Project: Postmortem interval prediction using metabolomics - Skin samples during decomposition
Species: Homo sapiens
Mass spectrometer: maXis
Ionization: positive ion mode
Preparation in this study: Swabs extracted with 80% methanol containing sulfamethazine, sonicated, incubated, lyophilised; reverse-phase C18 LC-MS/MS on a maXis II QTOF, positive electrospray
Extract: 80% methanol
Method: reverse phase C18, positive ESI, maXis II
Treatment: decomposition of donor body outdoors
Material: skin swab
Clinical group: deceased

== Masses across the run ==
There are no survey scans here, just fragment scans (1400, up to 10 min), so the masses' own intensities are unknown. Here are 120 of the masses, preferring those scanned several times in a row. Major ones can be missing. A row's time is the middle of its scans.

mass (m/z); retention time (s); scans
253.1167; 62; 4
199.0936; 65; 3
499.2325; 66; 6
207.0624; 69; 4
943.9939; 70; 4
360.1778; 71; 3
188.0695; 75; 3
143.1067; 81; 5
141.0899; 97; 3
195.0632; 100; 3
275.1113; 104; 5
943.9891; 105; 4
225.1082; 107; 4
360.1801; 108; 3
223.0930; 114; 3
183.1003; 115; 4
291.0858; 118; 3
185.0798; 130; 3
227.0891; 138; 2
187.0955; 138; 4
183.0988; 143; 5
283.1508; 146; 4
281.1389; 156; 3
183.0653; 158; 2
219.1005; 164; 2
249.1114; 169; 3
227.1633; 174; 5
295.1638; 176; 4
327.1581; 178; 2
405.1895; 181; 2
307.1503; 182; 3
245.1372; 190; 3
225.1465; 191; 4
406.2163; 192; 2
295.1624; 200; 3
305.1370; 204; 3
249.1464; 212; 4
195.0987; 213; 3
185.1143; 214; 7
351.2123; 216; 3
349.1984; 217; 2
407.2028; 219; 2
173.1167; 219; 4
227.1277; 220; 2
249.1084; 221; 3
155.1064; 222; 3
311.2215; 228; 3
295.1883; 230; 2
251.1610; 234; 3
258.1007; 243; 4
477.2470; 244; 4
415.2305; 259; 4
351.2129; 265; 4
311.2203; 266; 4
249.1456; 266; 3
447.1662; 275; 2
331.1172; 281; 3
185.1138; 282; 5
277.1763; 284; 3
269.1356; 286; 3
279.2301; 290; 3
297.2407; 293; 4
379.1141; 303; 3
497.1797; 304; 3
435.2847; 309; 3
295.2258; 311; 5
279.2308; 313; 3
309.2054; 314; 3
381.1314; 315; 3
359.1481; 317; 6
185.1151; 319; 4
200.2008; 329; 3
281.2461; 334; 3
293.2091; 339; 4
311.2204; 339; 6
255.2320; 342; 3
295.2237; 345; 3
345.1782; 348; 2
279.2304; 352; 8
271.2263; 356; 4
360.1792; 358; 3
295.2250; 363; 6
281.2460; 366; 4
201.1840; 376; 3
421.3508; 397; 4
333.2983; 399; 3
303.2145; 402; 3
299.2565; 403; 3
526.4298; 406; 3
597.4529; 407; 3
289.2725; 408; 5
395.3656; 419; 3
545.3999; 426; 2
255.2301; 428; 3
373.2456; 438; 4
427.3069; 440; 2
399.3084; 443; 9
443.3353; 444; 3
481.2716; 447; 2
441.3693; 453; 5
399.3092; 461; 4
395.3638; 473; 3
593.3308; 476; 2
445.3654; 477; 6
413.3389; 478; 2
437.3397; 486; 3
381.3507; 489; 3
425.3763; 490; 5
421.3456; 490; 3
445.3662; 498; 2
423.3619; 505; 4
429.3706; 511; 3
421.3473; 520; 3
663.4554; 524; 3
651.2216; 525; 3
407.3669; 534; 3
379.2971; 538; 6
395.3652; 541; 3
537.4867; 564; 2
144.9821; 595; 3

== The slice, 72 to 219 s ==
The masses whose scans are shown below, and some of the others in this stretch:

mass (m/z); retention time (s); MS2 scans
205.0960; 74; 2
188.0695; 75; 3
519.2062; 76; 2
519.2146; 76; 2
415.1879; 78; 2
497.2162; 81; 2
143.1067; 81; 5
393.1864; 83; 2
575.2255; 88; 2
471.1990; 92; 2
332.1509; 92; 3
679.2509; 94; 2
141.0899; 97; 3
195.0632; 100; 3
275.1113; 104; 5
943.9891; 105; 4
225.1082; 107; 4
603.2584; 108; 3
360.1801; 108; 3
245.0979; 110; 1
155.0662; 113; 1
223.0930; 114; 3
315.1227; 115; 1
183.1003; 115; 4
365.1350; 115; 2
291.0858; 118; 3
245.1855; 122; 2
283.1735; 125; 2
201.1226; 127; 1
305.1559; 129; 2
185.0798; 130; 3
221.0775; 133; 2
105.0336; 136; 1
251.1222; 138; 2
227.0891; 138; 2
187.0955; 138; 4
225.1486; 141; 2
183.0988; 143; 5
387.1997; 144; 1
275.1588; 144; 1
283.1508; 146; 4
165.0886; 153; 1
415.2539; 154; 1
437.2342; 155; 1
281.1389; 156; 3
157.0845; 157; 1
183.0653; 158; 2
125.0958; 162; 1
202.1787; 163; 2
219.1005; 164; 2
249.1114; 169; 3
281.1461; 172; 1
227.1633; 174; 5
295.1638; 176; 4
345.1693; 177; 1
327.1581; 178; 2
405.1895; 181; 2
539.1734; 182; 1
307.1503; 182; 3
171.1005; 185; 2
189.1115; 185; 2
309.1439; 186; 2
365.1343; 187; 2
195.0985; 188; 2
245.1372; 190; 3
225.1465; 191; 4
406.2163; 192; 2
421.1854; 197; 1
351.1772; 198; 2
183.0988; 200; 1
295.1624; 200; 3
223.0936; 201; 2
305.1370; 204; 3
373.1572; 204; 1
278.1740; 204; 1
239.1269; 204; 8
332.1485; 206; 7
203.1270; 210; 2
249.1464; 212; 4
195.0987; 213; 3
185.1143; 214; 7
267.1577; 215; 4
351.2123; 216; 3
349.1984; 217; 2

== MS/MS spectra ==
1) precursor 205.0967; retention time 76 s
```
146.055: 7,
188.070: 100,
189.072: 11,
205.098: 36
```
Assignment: Ion formula C11H13N2O2+; adduct and structure open. (p = 1.00). Likely class: Indoles and derivatives.
Peak assignments: 188.070 C11H10NO2+ loss of NH3; 205.098 C11H13N2O2+ precursor

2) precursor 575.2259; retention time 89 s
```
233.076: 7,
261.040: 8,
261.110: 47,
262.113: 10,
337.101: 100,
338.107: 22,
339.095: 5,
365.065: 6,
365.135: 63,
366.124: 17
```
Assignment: Likely formula C31H36O9 ([M+Na]+, ion C31H36NaO9+). Some main peaks are unassigned, so the spectrum may be mixed.

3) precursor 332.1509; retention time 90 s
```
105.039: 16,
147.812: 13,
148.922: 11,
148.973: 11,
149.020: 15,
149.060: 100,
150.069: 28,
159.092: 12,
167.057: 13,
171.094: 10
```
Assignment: Ion formula C18H22NO5+; adduct and structure open. A better scan would help confirm this. (p = 0.97).
Peak assignments: 149.060 C9H9O2+ loss of C9H13NO3

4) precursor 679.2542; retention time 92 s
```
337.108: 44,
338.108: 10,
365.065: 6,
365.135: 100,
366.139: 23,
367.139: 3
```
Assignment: Formula candidates: C31H44NaO15+, score 0.10. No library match.

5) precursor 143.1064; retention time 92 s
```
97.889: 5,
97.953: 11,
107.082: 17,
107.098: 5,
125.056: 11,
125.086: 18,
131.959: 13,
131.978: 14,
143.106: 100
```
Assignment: Best ion formula, uncertain: C8H15O2+.

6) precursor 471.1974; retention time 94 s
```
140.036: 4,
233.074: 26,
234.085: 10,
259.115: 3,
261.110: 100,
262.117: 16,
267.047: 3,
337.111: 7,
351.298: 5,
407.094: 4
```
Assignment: Likely formula C24H32O8 ([M+Na]+, ion C24H32NaO8+). (p = 0.80)

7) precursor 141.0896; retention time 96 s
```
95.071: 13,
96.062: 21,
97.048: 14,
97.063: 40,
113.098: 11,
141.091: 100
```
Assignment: Likely formula C8H12O2 ([M+H]+, ion C8H13O2+). A better scan would help confirm this. (p = 0.84).
Chance of each structure for C8H12O2 [M+H]+: 3-hydroxy-2,4,4-trimethylcyclopent-2-en-1-one, CC1=C(O)C(C)(C)CC1=O (0.18); 3-ethyl-2-hydroxy-4-methylcyclopent-2-en-1-one, CCC1=C(O)C(=O)CC1C (0.14); 5-ethyl-2-hydroxy-3-methylcyclopent-2-en-1-one, CCC1CC(C)=C(O)C1=O (0.07); not listed (0.61)
Peak assignments: 97.063 C6H9O+ loss of C2H4O; 113.098 C7H13O+ loss of CO; 141.091 C8H13O2+ precursor

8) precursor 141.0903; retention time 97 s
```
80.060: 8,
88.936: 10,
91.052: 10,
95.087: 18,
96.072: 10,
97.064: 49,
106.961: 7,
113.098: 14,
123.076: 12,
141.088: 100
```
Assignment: Formula candidates: C8H13O2+, score 0.86. If C8H13O2+: assigned ions: 113.098 C7H13O+, 97.064 C6H9O+, 95.087 C7H11+. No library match.

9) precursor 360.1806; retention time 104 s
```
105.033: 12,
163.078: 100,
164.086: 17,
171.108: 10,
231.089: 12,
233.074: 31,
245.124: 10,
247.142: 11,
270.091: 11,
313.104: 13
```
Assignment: Ion formula C20H26NO5+; adduct and structure open. A better scan would help confirm this. Some main peaks are unassigned, so the spectrum may be mixed.

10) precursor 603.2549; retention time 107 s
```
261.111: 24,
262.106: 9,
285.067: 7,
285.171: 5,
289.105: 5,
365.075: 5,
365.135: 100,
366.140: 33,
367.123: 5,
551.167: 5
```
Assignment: Formula candidates: C28H44O12P+, score 0.10. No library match.

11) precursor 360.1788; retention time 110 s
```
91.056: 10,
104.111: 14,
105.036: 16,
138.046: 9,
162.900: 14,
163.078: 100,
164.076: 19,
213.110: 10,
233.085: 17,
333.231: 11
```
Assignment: Ion formula C20H26NO5+; adduct and structure open. A better scan would help confirm this. Some main peaks are unassigned, so the spectrum may be mixed.

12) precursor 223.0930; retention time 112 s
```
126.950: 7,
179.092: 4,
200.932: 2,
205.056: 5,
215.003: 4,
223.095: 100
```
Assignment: Best ion formula, uncertain: C10H16NaO4+. A better scan would help confirm this.

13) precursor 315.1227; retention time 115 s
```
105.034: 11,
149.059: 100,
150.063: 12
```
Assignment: Likely Diethylene glycol dibenzoate, O=C(OCCOCCOC(=O)c1ccccc1)c1ccccc1 (C18H18O5, [M+H]+). (p = 0.83).
Chance of each structure for C18H18O5 [M+H]+: Diethylene glycol dibenzoate, O=C(OCCOCCOC(=O)c1ccccc1)c1ccccc1 (0.83); not listed (0.17)
Peak assignments: 105.034 C7H5O+ benzoyl; 149.059 C9H9O2+ (*CCOC(=O)c1ccccc1)

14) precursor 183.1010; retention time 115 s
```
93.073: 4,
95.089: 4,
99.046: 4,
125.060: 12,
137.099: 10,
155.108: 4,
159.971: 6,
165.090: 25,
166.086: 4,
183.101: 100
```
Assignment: Ion formula C10H15O3+; adduct and structure open. A better scan would help confirm this.

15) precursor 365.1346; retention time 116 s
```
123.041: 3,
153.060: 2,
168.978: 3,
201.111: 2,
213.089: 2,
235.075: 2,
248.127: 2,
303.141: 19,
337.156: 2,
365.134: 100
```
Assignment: Best ion formula, uncertain: C20H22NaO5+. Another ion of the same compound would help confirm this.

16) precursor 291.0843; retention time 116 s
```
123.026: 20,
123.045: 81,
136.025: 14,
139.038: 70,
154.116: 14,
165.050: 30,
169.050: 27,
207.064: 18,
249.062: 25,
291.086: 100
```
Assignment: Tentatively epicatechin, Oc1cc(O)c2c(c1)OC(c1ccc(O)c(O)c1)C(O)C2 (C15H14O6, [M+H]+).

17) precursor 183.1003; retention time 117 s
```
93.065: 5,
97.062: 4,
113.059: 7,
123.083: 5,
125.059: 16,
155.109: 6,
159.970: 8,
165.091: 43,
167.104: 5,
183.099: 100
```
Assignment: Likely formula C10H14O3 ([M+H]+, ion C10H15O3+). A better scan would help confirm this. (p = 0.81).
Peak assignments: 113.059 C6H9O2+ loss of C4H6O; 125.059 C7H9O2+ loss of C3H6O; 165.091 C10H13O2+ loss of H2O

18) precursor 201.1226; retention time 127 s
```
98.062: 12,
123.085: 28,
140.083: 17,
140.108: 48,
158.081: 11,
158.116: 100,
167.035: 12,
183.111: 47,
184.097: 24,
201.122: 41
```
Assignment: Likely formula C9H16N2O3 ([M+H]+, ion C9H17N2O3+). (p = 0.73).
Peak assignments: 140.108 C8H14NO+ loss of CH3NO2; 158.081 C7H12NO3+ loss of C2H5N; 158.116 C8H16NO2+ loss of HNCO; 183.111 C9H15N2O2+ loss of H2O; 184.097 C9H14NO3+ loss of NH3; 201.122 C9H17N2O3+ precursor

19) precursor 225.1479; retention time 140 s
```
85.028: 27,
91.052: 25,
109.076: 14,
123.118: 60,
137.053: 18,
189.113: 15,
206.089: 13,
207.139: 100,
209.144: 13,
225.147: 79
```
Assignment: Ion formula C13H21O3+; adduct and structure open. (p = 0.92).
Peak assignments: 85.028 C4H5O2+ loss of C9H16O; 123.118 C9H15+ loss of C4H6O3; 207.139 C13H19O2+ loss of H2O; 225.147 C13H21O3+ precursor

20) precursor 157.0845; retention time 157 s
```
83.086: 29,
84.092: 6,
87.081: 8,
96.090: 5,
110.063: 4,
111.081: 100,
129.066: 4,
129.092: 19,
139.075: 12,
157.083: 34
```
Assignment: Ion formula C8H13O3+; adduct and structure open. (p = 1.00).
Peak assignments: 83.086 C6H11+ loss of C2H2O3; 87.081 C5H11O+ loss of C3H2O2; 111.081 C7H11O+ loss of CH2O2; 129.092 C7H13O2+ loss of CO; 139.075 C8H11O2+ loss of H2O

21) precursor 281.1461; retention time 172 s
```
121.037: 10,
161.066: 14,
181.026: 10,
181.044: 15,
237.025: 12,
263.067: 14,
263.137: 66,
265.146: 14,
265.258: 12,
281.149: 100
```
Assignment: Mass differences fit H2O to 263.137. Formula candidates: C14H21N2O4+, score 0.31. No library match.

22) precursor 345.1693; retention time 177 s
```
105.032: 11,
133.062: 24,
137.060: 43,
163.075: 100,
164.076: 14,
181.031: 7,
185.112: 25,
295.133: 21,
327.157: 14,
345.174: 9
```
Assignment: Ion formula C20H25O5+; adduct and structure open. (p = 1.00).
Chance of each structure for C20H26O6 [M+H-H2O]+: Secoisolariciresinol, COc1cc(CC(CO)C(CO)Cc2ccc(O)c(OC)c2)ccc1O (0.24); not listed (0.76)
Peak assignments: 137.060 C8H9O2+; 163.075 C10H11O2+ loss of C10H14O3; 295.133 C19H19O3+; 327.157 C20H23O4+ loss of H2O; 345.174 C20H25O5+ precursor

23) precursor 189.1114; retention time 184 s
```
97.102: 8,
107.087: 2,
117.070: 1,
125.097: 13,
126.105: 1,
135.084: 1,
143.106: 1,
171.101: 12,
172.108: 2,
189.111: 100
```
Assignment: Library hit: Azelaic acid; C9H16O4; [M+H]+; C(CCCCC(=O)O)CCC(=O)O. Lipid shorthand: FA 9:1;O2. (Lipids and lipid-like molecules > Fatty Acyls).
Peak assignments: 97.102 C7H13+ loss of C2H4O4; 107.087 C8H11+; 125.097 C8H13O+ loss of CH2O2 + H2O; 143.106 C8H15O2+ loss of CH2O2; 171.101 C9H15O3+ loss of H2O; 189.111 C9H17O4+ precursor

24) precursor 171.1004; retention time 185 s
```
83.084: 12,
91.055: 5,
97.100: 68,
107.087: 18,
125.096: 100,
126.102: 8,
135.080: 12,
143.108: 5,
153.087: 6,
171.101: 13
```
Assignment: Comes out with scan 23, and together they fit one molecule, C9H16O4, as [M+H]+ there and [M+H-H2O]+ here. That would make the ion C9H15O3+.
Peak assignments: 83.084 C6H11+ loss of C3H4O3; 91.055 C7H7+; 97.100 C7H13+ loss of C2H2O3; 107.087 C8H11+ loss of CH2O2 + H2O; 125.096 C8H13O+ loss of CH2O2; 135.080 C9H11O+ loss of 2 H2O; 143.108 C8H15O2+ loss of CO; 171.101 C9H15O3+ precursor

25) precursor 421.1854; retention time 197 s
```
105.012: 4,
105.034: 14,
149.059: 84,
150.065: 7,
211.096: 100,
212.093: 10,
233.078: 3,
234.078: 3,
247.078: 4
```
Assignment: Ion formula C22H29O8+; adduct and structure open. (p = 0.95).
Peak assignments: 105.034 C7H5O+; 149.059 C9H9O2+; 211.096 C11H15O4+

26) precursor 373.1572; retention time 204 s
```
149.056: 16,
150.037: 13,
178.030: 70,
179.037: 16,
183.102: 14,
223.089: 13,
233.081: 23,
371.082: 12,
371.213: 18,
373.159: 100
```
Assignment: Tentatively Desacetyldiltiazem, COc1ccc(C2Sc3ccccc3N(CCN(C)C)C(=O)C2O)cc1 (C20H24N2O3S, [M+H]+). (p = 0.64).
Chance of each structure for C20H24N2O3S [M+H]+: Desacetyldiltiazem, COc1ccc(C2Sc3ccccc3N(CCN(C)C)C(=O)C2O)cc1 (0.64); not listed (0.36)
Peak assignments: 150.037 C8H8NS+; 183.102 C10H15O3+ loss of C10H10N2S; 373.159 C20H25N2O3S+ precursor

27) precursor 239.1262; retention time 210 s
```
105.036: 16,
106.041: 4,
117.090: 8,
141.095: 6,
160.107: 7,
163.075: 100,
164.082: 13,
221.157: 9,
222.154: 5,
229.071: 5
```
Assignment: Likely formula C13H18O4 ([M+H]+, ion C13H19O4+). A better scan would help confirm this. (p = 0.92).
Chance of each structure for C13H18O4 [M+H]+: 1-(2-hydroxypropoxy)propan-2-yl benzoate, CC(O)COCC(C)OC(=O)c1ccccc1 (0.17); 1-(1-hydroxypropan-2-yloxy)propan-2-yl benzoate, CC(CO)OCC(C)OC(=O)c1ccccc1 (0.08); 2-(2-hydroxypropoxy)propyl benzoate, CC(O)COC(C)COC(=O)c1ccccc1 (0.08); 3-(3-hydroxypropoxy)propyl benzoate, O=C(OCCCOCCCO)c1ccccc1 (0.05); 2-(1-hydroxypropan-2-yloxy)propyl benzoate, CC(CO)OC(C)COC(=O)c1ccccc1 (0.04); not listed (0.58)
Peak assignments: 117.090 C6H13O2+ loss of C7H6O2; 163.075 C10H11O2+ loss of C3H8O2

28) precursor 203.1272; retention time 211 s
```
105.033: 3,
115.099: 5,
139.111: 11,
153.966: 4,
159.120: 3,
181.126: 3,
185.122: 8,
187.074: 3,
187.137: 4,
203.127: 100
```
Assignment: Ion formula C10H19O4+; adduct and structure open. A better scan would help confirm this.

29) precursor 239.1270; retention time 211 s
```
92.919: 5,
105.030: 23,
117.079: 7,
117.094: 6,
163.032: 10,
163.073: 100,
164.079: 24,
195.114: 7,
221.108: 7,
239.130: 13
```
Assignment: Ion formula C13H19O4+; adduct and structure open. A better scan would help confirm this. Some main peaks are unassigned, so the spectrum may be mixed.

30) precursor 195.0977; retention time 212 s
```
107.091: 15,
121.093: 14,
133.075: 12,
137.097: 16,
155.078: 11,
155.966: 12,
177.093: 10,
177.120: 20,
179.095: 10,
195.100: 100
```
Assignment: Ion formula C9H16NaO3+; adduct and structure open. Another ion of the same compound would help confirm this.

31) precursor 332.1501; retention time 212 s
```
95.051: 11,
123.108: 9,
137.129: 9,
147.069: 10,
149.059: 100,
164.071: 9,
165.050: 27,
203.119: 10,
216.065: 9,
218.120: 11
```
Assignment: Best ion formula, uncertain: C18H22NO5+. (p = 0.59).
Chance of each structure for C18H18O5 [M+NH4]+: Diethylene glycol dibenzoate, O=C(OCCOCCOC(=O)c1ccccc1)c1ccccc1 (0.13); not listed (0.87)
Peak assignments: 95.051 C6H7O+; 149.059 C9H9O2+ loss of C9H13NO3; 164.071 C9H10NO2+ loss of C9H12O3; 216.065 C12H10NO3+ loss of C6H12O2; 218.120 C13H16NO2+ loss of C5H6O3

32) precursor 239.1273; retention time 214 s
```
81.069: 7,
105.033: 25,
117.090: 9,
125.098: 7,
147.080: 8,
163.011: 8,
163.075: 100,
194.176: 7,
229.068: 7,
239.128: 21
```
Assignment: Likely formula C13H18O4 ([M+H]+, ion C13H19O4+). (p = 0.93). Likely class: Benzene and substituted derivatives. A better scan would help confirm this.
Chance of each structure for C13H18O4 [M+H]+: 1-(2-hydroxypropoxy)propan-2-yl benzoate, CC(O)COCC(C)OC(=O)c1ccccc1 (0.17); 1-(1-hydroxypropan-2-yloxy)propan-2-yl benzoate, CC(CO)OCC(C)OC(=O)c1ccccc1 (0.08); 2-(2-hydroxypropoxy)propyl benzoate, CC(O)COC(C)COC(=O)c1ccccc1 (0.08); 3-(3-hydroxypropoxy)propyl benzoate, O=C(OCCCOCCCO)c1ccccc1 (0.05); 2-(1-hydroxypropan-2-yloxy)propyl benzoate, CC(CO)OC(C)COC(=O)c1ccccc1 (0.04); not listed (0.58)
Peak assignments: 81.069 C6H9+ loss of C7H10O4; 105.033 C7H5O+ loss of C6H14O3; 117.090 C6H13O2+ loss of C7H6O2; 147.080 C10H11O+ loss of C3H8O3; 163.075 C10H11O2+ loss of C3H8O2; 239.128 C13H19O4+ precursor

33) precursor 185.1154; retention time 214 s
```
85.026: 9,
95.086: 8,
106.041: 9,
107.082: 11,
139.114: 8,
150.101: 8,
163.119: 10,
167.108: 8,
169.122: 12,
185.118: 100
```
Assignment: Ion formula C10H17O3+; adduct and structure open. A better scan would help confirm this.

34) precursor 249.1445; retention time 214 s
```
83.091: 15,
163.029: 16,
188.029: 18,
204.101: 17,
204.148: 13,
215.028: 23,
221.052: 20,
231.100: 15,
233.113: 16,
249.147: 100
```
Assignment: Best ion formula, uncertain: C13H22NaO3+. Another ion of the same compound would help confirm this.

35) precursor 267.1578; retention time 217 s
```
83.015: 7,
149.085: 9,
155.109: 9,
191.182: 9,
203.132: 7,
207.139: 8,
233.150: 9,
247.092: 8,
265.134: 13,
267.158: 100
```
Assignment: Ion formula C15H23O4+; adduct and structure open. A better scan would help confirm this.

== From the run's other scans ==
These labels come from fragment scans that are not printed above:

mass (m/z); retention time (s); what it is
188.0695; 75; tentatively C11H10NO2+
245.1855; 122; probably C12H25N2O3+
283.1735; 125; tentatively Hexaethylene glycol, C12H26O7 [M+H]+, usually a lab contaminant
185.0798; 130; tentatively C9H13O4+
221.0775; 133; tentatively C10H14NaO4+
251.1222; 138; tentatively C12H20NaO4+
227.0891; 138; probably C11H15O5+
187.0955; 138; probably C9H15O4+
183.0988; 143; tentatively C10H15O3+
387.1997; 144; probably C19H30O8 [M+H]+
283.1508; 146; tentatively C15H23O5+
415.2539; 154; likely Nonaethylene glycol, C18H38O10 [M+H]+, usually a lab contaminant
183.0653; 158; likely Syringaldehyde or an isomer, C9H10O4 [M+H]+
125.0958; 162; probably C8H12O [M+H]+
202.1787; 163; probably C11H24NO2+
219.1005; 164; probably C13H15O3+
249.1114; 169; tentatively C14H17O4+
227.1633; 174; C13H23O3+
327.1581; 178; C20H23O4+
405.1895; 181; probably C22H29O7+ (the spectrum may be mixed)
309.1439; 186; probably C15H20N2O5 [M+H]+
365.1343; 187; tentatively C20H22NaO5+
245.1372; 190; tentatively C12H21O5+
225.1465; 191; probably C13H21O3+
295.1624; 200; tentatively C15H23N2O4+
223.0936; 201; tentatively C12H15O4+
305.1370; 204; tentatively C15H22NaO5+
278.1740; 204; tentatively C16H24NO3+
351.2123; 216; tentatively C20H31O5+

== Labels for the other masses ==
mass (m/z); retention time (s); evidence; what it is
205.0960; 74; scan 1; C11H13N2O2+
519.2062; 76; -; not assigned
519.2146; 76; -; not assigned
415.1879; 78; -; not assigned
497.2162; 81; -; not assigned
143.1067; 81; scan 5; tentatively C8H15O2+
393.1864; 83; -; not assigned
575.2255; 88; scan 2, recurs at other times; probably C31H36O9 [M+Na]+ (the spectrum may be mixed) (perhaps background, or a peak's tail)
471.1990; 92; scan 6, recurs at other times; probably C24H32O8 [M+Na]+ (perhaps background, or a peak's tail)
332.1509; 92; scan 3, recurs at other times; probably C18H22NO5+ (perhaps background, or a peak's tail)
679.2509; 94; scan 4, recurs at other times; not assigned (perhaps background, or a peak's tail)
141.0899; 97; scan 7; probably C8H12O2 [M+H]+
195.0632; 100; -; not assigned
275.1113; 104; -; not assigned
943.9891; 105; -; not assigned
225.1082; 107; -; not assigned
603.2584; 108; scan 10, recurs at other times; not assigned (perhaps background, or a peak's tail)
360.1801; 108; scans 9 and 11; probably C20H26NO5+ (the spectrum may be mixed)
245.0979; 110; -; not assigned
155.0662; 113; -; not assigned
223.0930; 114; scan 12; tentatively C10H16NaO4+
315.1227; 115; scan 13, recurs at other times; likely Diethylene glycol dibenzoate, C18H18O5 [M+H]+, usually a lab contaminant (perhaps background, or a peak's tail)
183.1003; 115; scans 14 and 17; probably C10H14O3 [M+H]+
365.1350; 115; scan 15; tentatively C20H22NaO5+
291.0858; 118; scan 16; tentatively epicatechin, C15H14O6 [M+H]+
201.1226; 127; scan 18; probably C9H16N2O3 [M+H]+
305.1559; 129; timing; probably [M+Na]+ of the molecule that gives 283.1735 (tentatively Hexaethylene glycol), usually a lab contaminant
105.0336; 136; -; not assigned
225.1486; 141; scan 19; C13H21O3+
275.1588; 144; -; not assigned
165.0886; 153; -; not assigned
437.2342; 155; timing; probably [M+Na]+ of the molecule that gives 415.2539 (likely Nonaethylene glycol), usually a lab contaminant
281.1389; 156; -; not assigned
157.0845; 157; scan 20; C8H13O3+
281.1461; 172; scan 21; not assigned
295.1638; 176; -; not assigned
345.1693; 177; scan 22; C20H25O5+
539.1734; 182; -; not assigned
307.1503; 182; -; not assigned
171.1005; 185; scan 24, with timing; probably [M+H-H2O]+ of the molecule that gives 189.1115 (putatively Azelaic acid)
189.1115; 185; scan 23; putatively Azelaic acid, C9H16O4 [M+H]+
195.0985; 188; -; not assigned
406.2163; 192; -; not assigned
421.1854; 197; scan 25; C22H29O8+
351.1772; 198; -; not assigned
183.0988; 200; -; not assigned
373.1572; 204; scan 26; tentatively Desacetyldiltiazem, C20H24N2O3S [M+H]+
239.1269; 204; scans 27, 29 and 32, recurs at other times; probably C13H18O4 [M+H]+ (perhaps background, or a peak's tail)
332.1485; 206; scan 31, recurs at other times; tentatively C18H22NO5+ (perhaps background, or a peak's tail)
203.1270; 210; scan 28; probably C10H19O4+
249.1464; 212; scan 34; tentatively C13H22NaO3+
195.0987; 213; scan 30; probably C9H16NaO3+
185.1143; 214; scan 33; probably C10H17O3+
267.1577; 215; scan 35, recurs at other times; probably C15H23O4+ (perhaps background, or a peak's tail)
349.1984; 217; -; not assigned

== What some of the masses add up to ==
- At 125 s, 2 masses probably come from one molecule, tentatively Hexaethylene glycol (C12H26O7), usually a lab contaminant: 283.1735 [M+H]+ and 305.1559 [M+Na]+.
- At 154 s, 2 masses probably come from one molecule, likely Nonaethylene glycol (C18H38O10), usually a lab contaminant: 415.2539 [M+H]+ and 437.2342 [M+Na]+.
- At 185 s, 2 masses probably come from one molecule, putatively Azelaic acid (C9H16O4): 189.1115 [M+H]+ and 171.1005 [M+H-H2O]+.